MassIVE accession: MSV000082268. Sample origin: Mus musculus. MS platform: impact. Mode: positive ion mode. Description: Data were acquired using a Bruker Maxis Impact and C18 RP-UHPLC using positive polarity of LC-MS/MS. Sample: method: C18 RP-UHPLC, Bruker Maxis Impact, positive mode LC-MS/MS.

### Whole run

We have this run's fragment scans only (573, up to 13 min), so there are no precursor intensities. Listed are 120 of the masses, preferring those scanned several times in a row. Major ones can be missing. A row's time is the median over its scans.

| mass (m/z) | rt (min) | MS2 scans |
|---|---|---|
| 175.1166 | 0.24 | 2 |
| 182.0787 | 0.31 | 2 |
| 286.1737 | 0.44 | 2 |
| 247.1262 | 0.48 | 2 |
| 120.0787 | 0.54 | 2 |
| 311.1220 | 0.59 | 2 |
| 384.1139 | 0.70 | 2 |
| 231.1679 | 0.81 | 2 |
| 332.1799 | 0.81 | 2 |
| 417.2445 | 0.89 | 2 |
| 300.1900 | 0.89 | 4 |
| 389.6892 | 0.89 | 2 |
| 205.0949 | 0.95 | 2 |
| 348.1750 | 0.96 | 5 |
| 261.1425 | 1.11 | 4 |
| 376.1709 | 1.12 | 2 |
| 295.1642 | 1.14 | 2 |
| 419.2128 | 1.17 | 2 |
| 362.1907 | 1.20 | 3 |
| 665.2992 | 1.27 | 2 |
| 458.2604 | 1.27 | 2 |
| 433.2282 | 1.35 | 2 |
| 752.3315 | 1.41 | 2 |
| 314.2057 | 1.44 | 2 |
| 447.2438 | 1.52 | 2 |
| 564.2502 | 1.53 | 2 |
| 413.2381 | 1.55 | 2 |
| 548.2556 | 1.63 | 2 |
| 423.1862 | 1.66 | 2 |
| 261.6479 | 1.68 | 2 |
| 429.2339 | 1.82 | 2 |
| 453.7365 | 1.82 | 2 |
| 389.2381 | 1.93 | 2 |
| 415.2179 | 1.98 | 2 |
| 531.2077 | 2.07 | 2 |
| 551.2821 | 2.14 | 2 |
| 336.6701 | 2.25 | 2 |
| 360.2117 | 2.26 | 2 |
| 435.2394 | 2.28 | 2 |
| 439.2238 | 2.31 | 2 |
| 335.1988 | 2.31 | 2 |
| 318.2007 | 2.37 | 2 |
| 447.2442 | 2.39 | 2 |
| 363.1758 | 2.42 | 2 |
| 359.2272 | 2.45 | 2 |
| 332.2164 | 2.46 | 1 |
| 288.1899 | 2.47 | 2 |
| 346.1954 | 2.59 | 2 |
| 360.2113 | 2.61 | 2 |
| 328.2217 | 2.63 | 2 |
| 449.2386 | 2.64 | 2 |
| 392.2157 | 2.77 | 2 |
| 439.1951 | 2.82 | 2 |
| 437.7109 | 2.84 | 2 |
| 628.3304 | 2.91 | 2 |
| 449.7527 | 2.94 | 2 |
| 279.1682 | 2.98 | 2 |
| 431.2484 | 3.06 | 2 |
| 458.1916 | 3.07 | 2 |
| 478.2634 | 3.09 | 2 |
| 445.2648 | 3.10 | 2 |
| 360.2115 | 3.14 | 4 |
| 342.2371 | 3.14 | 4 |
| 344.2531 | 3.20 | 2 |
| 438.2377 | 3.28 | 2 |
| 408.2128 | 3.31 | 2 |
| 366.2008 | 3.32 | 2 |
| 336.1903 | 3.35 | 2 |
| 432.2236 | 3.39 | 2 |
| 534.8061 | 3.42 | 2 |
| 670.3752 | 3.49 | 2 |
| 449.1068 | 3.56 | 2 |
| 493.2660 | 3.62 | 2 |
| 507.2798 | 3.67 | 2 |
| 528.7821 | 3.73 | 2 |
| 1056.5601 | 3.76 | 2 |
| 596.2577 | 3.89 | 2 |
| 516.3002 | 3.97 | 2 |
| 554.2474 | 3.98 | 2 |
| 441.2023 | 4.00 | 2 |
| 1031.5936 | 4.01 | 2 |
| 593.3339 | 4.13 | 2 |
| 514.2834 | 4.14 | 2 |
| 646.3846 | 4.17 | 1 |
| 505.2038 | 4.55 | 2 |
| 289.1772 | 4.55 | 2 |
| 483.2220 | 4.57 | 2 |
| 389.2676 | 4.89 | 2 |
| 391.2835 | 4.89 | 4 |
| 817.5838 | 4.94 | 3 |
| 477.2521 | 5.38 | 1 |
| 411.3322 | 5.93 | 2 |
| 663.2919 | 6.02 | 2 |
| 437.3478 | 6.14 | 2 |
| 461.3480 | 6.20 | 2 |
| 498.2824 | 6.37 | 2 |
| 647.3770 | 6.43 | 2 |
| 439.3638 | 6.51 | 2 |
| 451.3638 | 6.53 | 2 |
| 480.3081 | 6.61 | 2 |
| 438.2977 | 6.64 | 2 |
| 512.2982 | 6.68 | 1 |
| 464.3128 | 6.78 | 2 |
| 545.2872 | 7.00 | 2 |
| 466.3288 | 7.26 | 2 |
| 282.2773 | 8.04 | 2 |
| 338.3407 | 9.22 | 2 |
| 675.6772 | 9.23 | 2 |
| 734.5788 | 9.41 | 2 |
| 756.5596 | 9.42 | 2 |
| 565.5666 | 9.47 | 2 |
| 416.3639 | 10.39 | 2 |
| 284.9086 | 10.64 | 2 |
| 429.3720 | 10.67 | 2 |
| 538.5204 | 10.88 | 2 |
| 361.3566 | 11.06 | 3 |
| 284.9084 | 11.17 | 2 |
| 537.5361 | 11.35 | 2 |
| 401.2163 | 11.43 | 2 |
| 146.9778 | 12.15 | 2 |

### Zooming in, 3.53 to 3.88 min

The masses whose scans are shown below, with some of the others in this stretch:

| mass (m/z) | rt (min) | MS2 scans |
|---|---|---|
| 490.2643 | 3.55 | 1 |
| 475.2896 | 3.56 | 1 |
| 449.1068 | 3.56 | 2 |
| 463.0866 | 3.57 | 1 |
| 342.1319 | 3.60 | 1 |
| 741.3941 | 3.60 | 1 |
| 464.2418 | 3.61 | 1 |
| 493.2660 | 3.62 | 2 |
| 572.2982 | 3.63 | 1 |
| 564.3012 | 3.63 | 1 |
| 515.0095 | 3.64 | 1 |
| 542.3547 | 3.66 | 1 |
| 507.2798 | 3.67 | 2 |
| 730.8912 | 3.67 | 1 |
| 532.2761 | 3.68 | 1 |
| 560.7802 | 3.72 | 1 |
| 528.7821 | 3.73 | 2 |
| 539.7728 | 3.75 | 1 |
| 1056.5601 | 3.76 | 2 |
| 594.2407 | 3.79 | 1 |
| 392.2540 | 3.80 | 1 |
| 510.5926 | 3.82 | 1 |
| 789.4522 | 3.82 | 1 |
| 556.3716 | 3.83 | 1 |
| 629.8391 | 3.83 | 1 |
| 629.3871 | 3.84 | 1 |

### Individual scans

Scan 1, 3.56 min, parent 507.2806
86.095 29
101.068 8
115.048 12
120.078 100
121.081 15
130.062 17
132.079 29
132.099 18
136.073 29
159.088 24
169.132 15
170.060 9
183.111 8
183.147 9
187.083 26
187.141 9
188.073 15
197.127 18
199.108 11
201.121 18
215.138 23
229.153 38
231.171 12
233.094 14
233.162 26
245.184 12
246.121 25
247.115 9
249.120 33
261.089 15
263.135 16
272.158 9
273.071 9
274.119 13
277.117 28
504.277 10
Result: Likely formula C25H38N4O7 ([M+H]+, ion C25H39N4O7+).
Assigned peaks:
- 86.095 = C5H12N+
- 101.068 = C4H9N2O+
- 115.048 = C4H7N2O2+
- 132.079 = C9H10N+
- 169.132 = C9H17N2O+
- 170.060 = C11H8NO+
- 183.111 = C9H15N2O2+
- 183.147 = C10H19N2O+
- 187.083 = C11H11N2O+
- 187.141 = C9H19N2O2+
- 197.127 = C10H17N2O2+
- 201.121 = C9H17N2O3+
- 215.138 = C10H19N2O3+
- 229.153 = C11H21N2O3+
- 231.171 = C16H23O+
- 233.094 = C17H13O+
- 233.162 = C14H21N2O+
- 245.184 = C12H25N2O3+
- 246.121 = C13H16N3O2+
- 249.120 = C13H17N2O3+
- 261.089 = C18H13O2+
- 263.135 = C14H19N2O3+
- 272.158 = C12H22N3O4+
- 274.119 = C19H16NO+
- 277.117 = C14H17N2O4+

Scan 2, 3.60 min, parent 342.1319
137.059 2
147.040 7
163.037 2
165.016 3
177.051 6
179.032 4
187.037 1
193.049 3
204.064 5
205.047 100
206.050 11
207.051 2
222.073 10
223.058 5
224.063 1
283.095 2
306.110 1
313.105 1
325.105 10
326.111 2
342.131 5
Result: [M+H]+ of C19H19NO5, probably O=C1CC(c2ccc(O)cc2)Oc2cc(O)c(C3CCCN3)c(O)c21. Likely class: Flavonoids.
Candidates for C19H19NO5 [M+H]+, with the chance of each:
- O=C1CC(c2ccc(O)cc2)Oc2cc(O)c(C3CCCN3)c(O)c21, p=0.77
- none of these, p=0.23
Assigned peaks:
- 177.051 = C10H9O3+
- 179.032 = C9H7O4+
- 204.064 = C11H10NO3+
- 205.047 = C11H9O4+
- 222.073 = C11H12NO4+
- 223.058 = C11H11O5+
- 325.105 = C19H17O5+ (NH3 lost)
- 342.131 = C19H20NO5+ precursor

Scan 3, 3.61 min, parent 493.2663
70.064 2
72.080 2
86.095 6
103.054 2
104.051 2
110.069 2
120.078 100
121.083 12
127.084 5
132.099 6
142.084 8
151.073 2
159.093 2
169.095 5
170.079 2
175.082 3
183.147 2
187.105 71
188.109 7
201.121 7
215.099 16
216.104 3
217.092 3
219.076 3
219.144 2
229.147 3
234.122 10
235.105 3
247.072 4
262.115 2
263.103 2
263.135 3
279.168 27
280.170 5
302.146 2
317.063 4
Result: Likely formula C24H36N4O7 ([M+H]+, ion C24H37N4O7+). Likely class: Polypeptides.
Candidates for C24H36N4O7 [M+H]+, with the chance of each:
- CC(C)CC(NC(=O)C(Cc1ccccc1)NC(=O)C(NC(=O)C(N)CC(=O)O)C(C)C)C(=O)O (in silico), p=0.07
- CCC(C)C(NC(=O)C(Cc1ccccc1)NC(=O)C(NC(=O)C(N)CC(=O)O)C(C)C)C(=O)O (in silico), p=0.03
- none of these, p=0.90
Assigned peaks:
- 86.095 = C5H12N+
- 127.084 = C6H11N2O+
- 142.084 = C7H12NO2+
- 169.095 = C8H13N2O2+
- 187.105 = C8H15N2O3+
- 201.121 = C9H17N2O3+
- 215.099 = C9H15N2O4+
- 234.122 = C12H16N3O2+
- 247.072 = C17H11O2+
- 279.168 = C15H23N2O3+

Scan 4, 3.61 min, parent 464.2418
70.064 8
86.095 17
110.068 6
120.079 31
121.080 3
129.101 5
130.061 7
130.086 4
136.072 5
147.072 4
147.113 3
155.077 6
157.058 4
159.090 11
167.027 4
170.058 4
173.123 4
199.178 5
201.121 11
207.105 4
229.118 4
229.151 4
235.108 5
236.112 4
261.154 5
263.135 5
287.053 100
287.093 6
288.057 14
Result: Low-mass fragments fit 86.095 C5H12N+, 70.064 C4H8N+.

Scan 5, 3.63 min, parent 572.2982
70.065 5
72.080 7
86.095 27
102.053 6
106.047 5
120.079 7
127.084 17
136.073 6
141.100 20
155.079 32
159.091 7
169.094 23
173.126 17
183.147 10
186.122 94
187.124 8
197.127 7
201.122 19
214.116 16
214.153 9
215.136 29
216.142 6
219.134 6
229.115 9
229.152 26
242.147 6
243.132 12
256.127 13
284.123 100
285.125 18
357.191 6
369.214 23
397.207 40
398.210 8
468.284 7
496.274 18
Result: Neutral losses: C8H13NO5 to 369.214. Low-mass fragments fit 106.047 C3H8NO3+, 102.053 C4H8NO2+, 86.095 C5H12N+, 72.080 C4H10N+, 70.065 C4H8N+.

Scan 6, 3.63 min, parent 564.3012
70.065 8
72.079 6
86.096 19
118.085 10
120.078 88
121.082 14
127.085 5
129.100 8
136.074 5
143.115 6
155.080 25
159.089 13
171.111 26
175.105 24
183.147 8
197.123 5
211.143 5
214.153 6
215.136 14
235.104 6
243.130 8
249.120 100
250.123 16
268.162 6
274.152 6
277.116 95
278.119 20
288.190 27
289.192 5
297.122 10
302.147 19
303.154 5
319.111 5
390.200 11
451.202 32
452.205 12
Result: Likely formula C27H41N5O8 ([M+H]+, ion C27H42N5O8+).
Candidates for C27H41N5O8 [M+H]+, with the chance of each:
- CC(C)CC(NC(=O)C(CCC(=O)O)NC(=O)C(N)Cc1ccccc1)C(=O)NCC(=O)NC(C(=O)O)C(C)C (in silico), p=0.12
- none of these, p=0.88
Assigned peaks:
- 70.065 = C4H8N+
- 72.079 = C4H10N+
- 86.096 = C5H12N+
- 118.085 = C5H12NO2+
- 127.085 = C6H11N2O+
- 136.074 = C8H10NO+
- 155.080 = C7H11N2O2+
- 159.089 = C10H11N2+
- 171.111 = C8H15N2O2+
- 175.105 = C7H15N2O3+
- 183.147 = C10H19N2O+
- 197.123 = C5H17N4O4+
- 211.143 = C11H19N2O2+
- 214.153 = C10H20N3O2+
- 215.136 = C10H19N2O3+
- 243.130 = C11H19N2O4+
- 249.120 = C13H17N2O3+
- 268.162 = C13H22N3O3+
- 274.152 = C15H20N3O2+
- 277.116 = C14H17N2O4+
- 288.190 = C13H26N3O4+
- 302.147 = C16H20N3O3+
- 451.202 = C22H31N2O8+

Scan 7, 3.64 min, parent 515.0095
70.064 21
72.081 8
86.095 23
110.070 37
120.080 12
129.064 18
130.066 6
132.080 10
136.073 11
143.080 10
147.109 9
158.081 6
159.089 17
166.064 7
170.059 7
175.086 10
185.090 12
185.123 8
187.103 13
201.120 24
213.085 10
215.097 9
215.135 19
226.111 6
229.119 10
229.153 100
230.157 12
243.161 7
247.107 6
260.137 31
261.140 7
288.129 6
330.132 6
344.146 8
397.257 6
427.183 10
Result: Low-mass fragments fit 132.080 C9H10N+, 86.095 C5H12N+, 72.081 C4H10N+, 70.064 C4H8N+.

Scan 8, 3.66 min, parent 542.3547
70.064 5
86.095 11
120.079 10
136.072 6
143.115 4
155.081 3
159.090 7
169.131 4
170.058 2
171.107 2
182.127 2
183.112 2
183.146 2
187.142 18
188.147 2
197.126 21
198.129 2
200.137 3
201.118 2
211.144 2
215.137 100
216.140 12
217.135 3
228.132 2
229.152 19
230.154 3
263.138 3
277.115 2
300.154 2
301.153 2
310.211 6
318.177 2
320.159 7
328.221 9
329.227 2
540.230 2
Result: Likely formula C26H47N5O7 ([M+H]+, ion C26H48N5O7+).
Assigned peaks:
- 70.064 = C4H8N+
- 86.095 = C5H12N+
- 143.115 = C7H15N2O+
- 159.090 = C10H11N2+
- 187.142 = C9H19N2O2+
- 197.126 = C10H17N2O2+
- 215.137 = C10H19N2O3+
- 229.152 = C11H21N2O3+
- 310.211 = C16H28N3O3+
- 328.221 = C16H30N3O4+

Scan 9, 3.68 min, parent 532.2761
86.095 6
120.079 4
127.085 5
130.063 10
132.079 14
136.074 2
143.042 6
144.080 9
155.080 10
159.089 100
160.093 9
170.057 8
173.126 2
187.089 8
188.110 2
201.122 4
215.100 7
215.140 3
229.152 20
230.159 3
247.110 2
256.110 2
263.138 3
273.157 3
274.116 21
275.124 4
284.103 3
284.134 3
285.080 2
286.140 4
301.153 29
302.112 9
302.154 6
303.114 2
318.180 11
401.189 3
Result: Likely formula C26H37N5O7 ([M+H]+, ion C26H38N5O7+).
Candidates for C26H37N5O7 [M+H]+, with the chance of each:
- CCC(C)C(NC(=O)C(Cc1c[nH]c2ccccc12)NC(=O)C(CC(=O)O)NC(=O)C(N)C(C)C)C(=O)O (in silico), p=0.08
- CC(C)CC(NC(=O)C(Cc1c[nH]c2ccccc12)NC(=O)C(CC(=O)O)NC(=O)C(N)C(C)C)C(=O)O (in silico), p=0.04
- none of these, p=0.88
Assigned peaks:
- 86.095 = C5H12N+
- 127.085 = C6H11N2O+
- 130.063 = C9H8N+
- 132.079 = C9H10N+
- 144.080 = C10H10N+
- 155.080 = C7H11N2O2+
- 159.089 = C10H11N2+
- 215.100 = C9H15N2O4+
- 229.152 = C11H21N2O3+
- 274.116 = C14H16N3O3+
- 301.153 = C17H21N2O3+
- 302.112 = C15H16N3O4+

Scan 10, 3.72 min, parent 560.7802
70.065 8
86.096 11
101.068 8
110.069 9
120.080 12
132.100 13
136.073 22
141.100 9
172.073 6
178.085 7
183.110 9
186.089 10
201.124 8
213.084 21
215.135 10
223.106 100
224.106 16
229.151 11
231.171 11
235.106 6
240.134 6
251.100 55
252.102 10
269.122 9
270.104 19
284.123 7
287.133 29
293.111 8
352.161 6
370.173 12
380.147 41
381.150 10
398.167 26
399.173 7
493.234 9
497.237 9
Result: Low-mass fragments fit 101.068 C4H9N2O+, 86.096 C5H12N+, 70.065 C4H8N+.

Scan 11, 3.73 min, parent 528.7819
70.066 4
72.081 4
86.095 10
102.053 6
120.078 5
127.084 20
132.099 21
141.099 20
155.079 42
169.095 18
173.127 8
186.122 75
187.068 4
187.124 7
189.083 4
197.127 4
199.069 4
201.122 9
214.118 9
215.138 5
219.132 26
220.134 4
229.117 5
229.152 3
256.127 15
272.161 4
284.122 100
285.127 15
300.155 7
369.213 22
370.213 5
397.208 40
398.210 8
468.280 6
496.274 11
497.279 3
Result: Low-mass fragments fit 102.053 C4H8NO2+, 86.095 C5H12N+.

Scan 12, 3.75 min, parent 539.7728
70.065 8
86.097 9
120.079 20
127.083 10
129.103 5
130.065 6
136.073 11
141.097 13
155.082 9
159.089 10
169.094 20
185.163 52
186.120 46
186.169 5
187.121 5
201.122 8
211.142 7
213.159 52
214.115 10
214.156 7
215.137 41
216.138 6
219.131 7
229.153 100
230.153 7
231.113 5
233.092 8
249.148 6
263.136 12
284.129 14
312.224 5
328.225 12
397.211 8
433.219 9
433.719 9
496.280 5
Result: Low-mass fragments fit 130.065 C9H8N+, 70.065 C4H8N+.

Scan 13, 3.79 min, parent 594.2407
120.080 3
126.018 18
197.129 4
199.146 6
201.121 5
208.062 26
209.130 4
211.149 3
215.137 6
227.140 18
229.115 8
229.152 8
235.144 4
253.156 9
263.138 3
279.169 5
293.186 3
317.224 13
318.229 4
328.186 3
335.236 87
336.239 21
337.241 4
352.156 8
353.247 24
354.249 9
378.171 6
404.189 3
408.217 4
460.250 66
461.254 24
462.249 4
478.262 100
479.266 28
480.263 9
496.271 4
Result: Likely formula C26H43NO10S2 ([M+H]+, ion C26H44NO10S2+). Likely class: Steroids and steroid derivatives.
Assigned peaks:
- 126.018 = C5H4NO3+
- 199.146 = C15H19+
- 208.062 = C7H14NO4S+
- 227.140 = C16H19O+
- 253.156 = C18H21O+
- 279.169 = C20H23O+
- 496.271 = C26H42NO6S+ (H2O4S lost)

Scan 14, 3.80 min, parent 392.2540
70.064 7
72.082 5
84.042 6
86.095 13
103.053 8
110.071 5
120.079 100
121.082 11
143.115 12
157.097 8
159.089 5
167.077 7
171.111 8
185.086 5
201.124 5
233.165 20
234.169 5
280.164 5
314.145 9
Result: Likely formula C21H33N3O4 ([M+H]+, ion C21H34N3O4+).
Candidates for C21H33N3O4 [M+H]+, with the chance of each:
- Phe-Ile-Ile, CCC(C)C(NC(=O)C(NC(=O)C(N)Cc1ccccc1)C(C)CC)C(=O)O, p=0.08
- Phe-Leu-Ile, CCC(C)C(NC(=O)C(CC(C)C)NC(=O)C(N)Cc1ccccc1)C(=O)O, p=0.05
- Ile-Phe-Ile, CCC(C)C(N)C(=O)NC(Cc1ccccc1)C(=O)NC(C(=O)O)C(C)CC, p=0.04
- none of these, p=0.83
Assigned peaks:
- 70.064 = C4H8N+
- 84.042 = C4H6NO+
- 86.095 = C5H12N+
- 103.053 = C8H7+
- 157.097 = C7H13N2O2+
- 159.089 = C10H11N2+
- 171.111 = C8H15N2O2+
- 280.164 = C14H22N3O3+

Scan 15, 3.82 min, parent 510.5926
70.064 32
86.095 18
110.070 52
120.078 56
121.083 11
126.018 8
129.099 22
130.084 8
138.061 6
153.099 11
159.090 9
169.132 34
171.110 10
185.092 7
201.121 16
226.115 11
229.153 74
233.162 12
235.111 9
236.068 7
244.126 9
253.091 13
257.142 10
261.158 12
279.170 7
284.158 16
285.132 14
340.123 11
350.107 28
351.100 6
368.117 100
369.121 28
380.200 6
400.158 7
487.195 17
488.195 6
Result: Low-mass fragments fit 126.018 C5H4NO3+, 86.095 C5H12N+, 70.064 C4H8N+.

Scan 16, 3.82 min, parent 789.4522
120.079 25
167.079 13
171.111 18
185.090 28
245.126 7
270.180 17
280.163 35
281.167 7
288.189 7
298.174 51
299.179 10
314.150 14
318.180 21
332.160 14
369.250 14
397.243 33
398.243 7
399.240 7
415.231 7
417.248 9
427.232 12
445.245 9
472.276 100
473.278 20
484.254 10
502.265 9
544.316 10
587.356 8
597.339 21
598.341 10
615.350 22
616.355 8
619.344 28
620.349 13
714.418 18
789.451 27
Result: Likely formula C38H60N8O10 ([M+H]+, ion C38H61N8O10+). Likely class: Polypeptides.
Assigned peaks:
- 171.111 = C8H15N2O2+
- 185.090 = C8H13N2O3+
- 245.126 = C14H17N2O2+
- 280.163 = C14H22N3O3+
- 789.451 = C38H61N8O10+ precursor

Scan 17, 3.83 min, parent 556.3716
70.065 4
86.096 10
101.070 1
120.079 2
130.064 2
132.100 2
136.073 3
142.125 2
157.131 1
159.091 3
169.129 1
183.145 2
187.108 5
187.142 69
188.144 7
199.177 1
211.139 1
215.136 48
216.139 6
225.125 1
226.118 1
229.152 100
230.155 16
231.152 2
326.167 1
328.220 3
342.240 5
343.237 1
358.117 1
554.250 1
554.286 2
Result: Likely formula C27H49N5O7 ([M+H]+, ion C27H50N5O7+). Likely class: Polypeptides.
Assigned peaks:
- 86.096 = C5H12N+
- 187.142 = C9H19N2O2+
- 215.136 = C10H19N2O3+
- 229.152 = C11H21N2O3+

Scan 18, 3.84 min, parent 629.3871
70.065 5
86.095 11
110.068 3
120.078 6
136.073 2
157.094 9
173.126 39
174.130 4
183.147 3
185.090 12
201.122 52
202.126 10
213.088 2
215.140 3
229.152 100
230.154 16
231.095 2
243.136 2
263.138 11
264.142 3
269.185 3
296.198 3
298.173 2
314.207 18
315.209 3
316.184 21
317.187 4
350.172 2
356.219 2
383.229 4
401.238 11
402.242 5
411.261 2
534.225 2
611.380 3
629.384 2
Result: Likely formula C29H52N6O9 ([M+H]+, ion C29H53N6O9+).
Assigned peaks:
- 70.065 = C4H8N+
- 86.095 = C5H12N+
- 157.094 = C7H13N2O2+
- 173.126 = C8H17N2O2+
- 185.090 = C8H13N2O3+
- 201.122 = C9H17N2O3+
- 229.152 = C11H21N2O3+
- 314.207 = C20H28NO2+
- 401.238 = C18H33N4O6+
- 629.384 = C29H53N6O9+ precursor

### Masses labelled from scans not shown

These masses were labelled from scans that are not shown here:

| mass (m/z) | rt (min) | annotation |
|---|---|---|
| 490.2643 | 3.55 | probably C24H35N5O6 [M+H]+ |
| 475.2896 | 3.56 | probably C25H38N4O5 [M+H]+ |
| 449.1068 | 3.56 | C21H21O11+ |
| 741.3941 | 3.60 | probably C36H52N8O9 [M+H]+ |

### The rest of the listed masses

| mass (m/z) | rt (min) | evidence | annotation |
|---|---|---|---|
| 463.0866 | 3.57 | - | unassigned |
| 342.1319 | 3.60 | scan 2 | likely O=C1CC(c2ccc(O)cc2)Oc2cc(O)c(C3CCCN3)c(O)c21, C19H19NO5 [M+H]+ |
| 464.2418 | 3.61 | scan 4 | unassigned |
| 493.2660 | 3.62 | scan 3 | probably C24H36N4O7 [M+H]+ |
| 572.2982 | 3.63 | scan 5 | unassigned |
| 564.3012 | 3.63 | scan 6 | probably C27H41N5O8 [M+H]+ |
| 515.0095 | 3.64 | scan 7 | unassigned |
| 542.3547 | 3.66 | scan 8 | probably C26H47N5O7 [M+H]+ |
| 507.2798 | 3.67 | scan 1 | probably C25H38N4O7 [M+H]+ |
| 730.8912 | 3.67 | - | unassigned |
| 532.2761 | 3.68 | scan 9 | probably C26H37N5O7 [M+H]+ |
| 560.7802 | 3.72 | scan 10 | unassigned |
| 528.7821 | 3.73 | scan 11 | unassigned |
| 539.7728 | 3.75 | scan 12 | unassigned |
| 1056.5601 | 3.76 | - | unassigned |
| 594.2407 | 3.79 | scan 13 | probably C26H43NO10S2 [M+H]+ |
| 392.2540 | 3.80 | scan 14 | probably C21H33N3O4 [M+H]+ |
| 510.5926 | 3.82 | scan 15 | unassigned |
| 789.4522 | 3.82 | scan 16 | probably C38H60N8O10 [M+H]+ |
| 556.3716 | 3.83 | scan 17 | probably C27H49N5O7 [M+H]+ |
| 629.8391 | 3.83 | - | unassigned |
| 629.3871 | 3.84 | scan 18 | probably C29H52N6O9 [M+H]+ |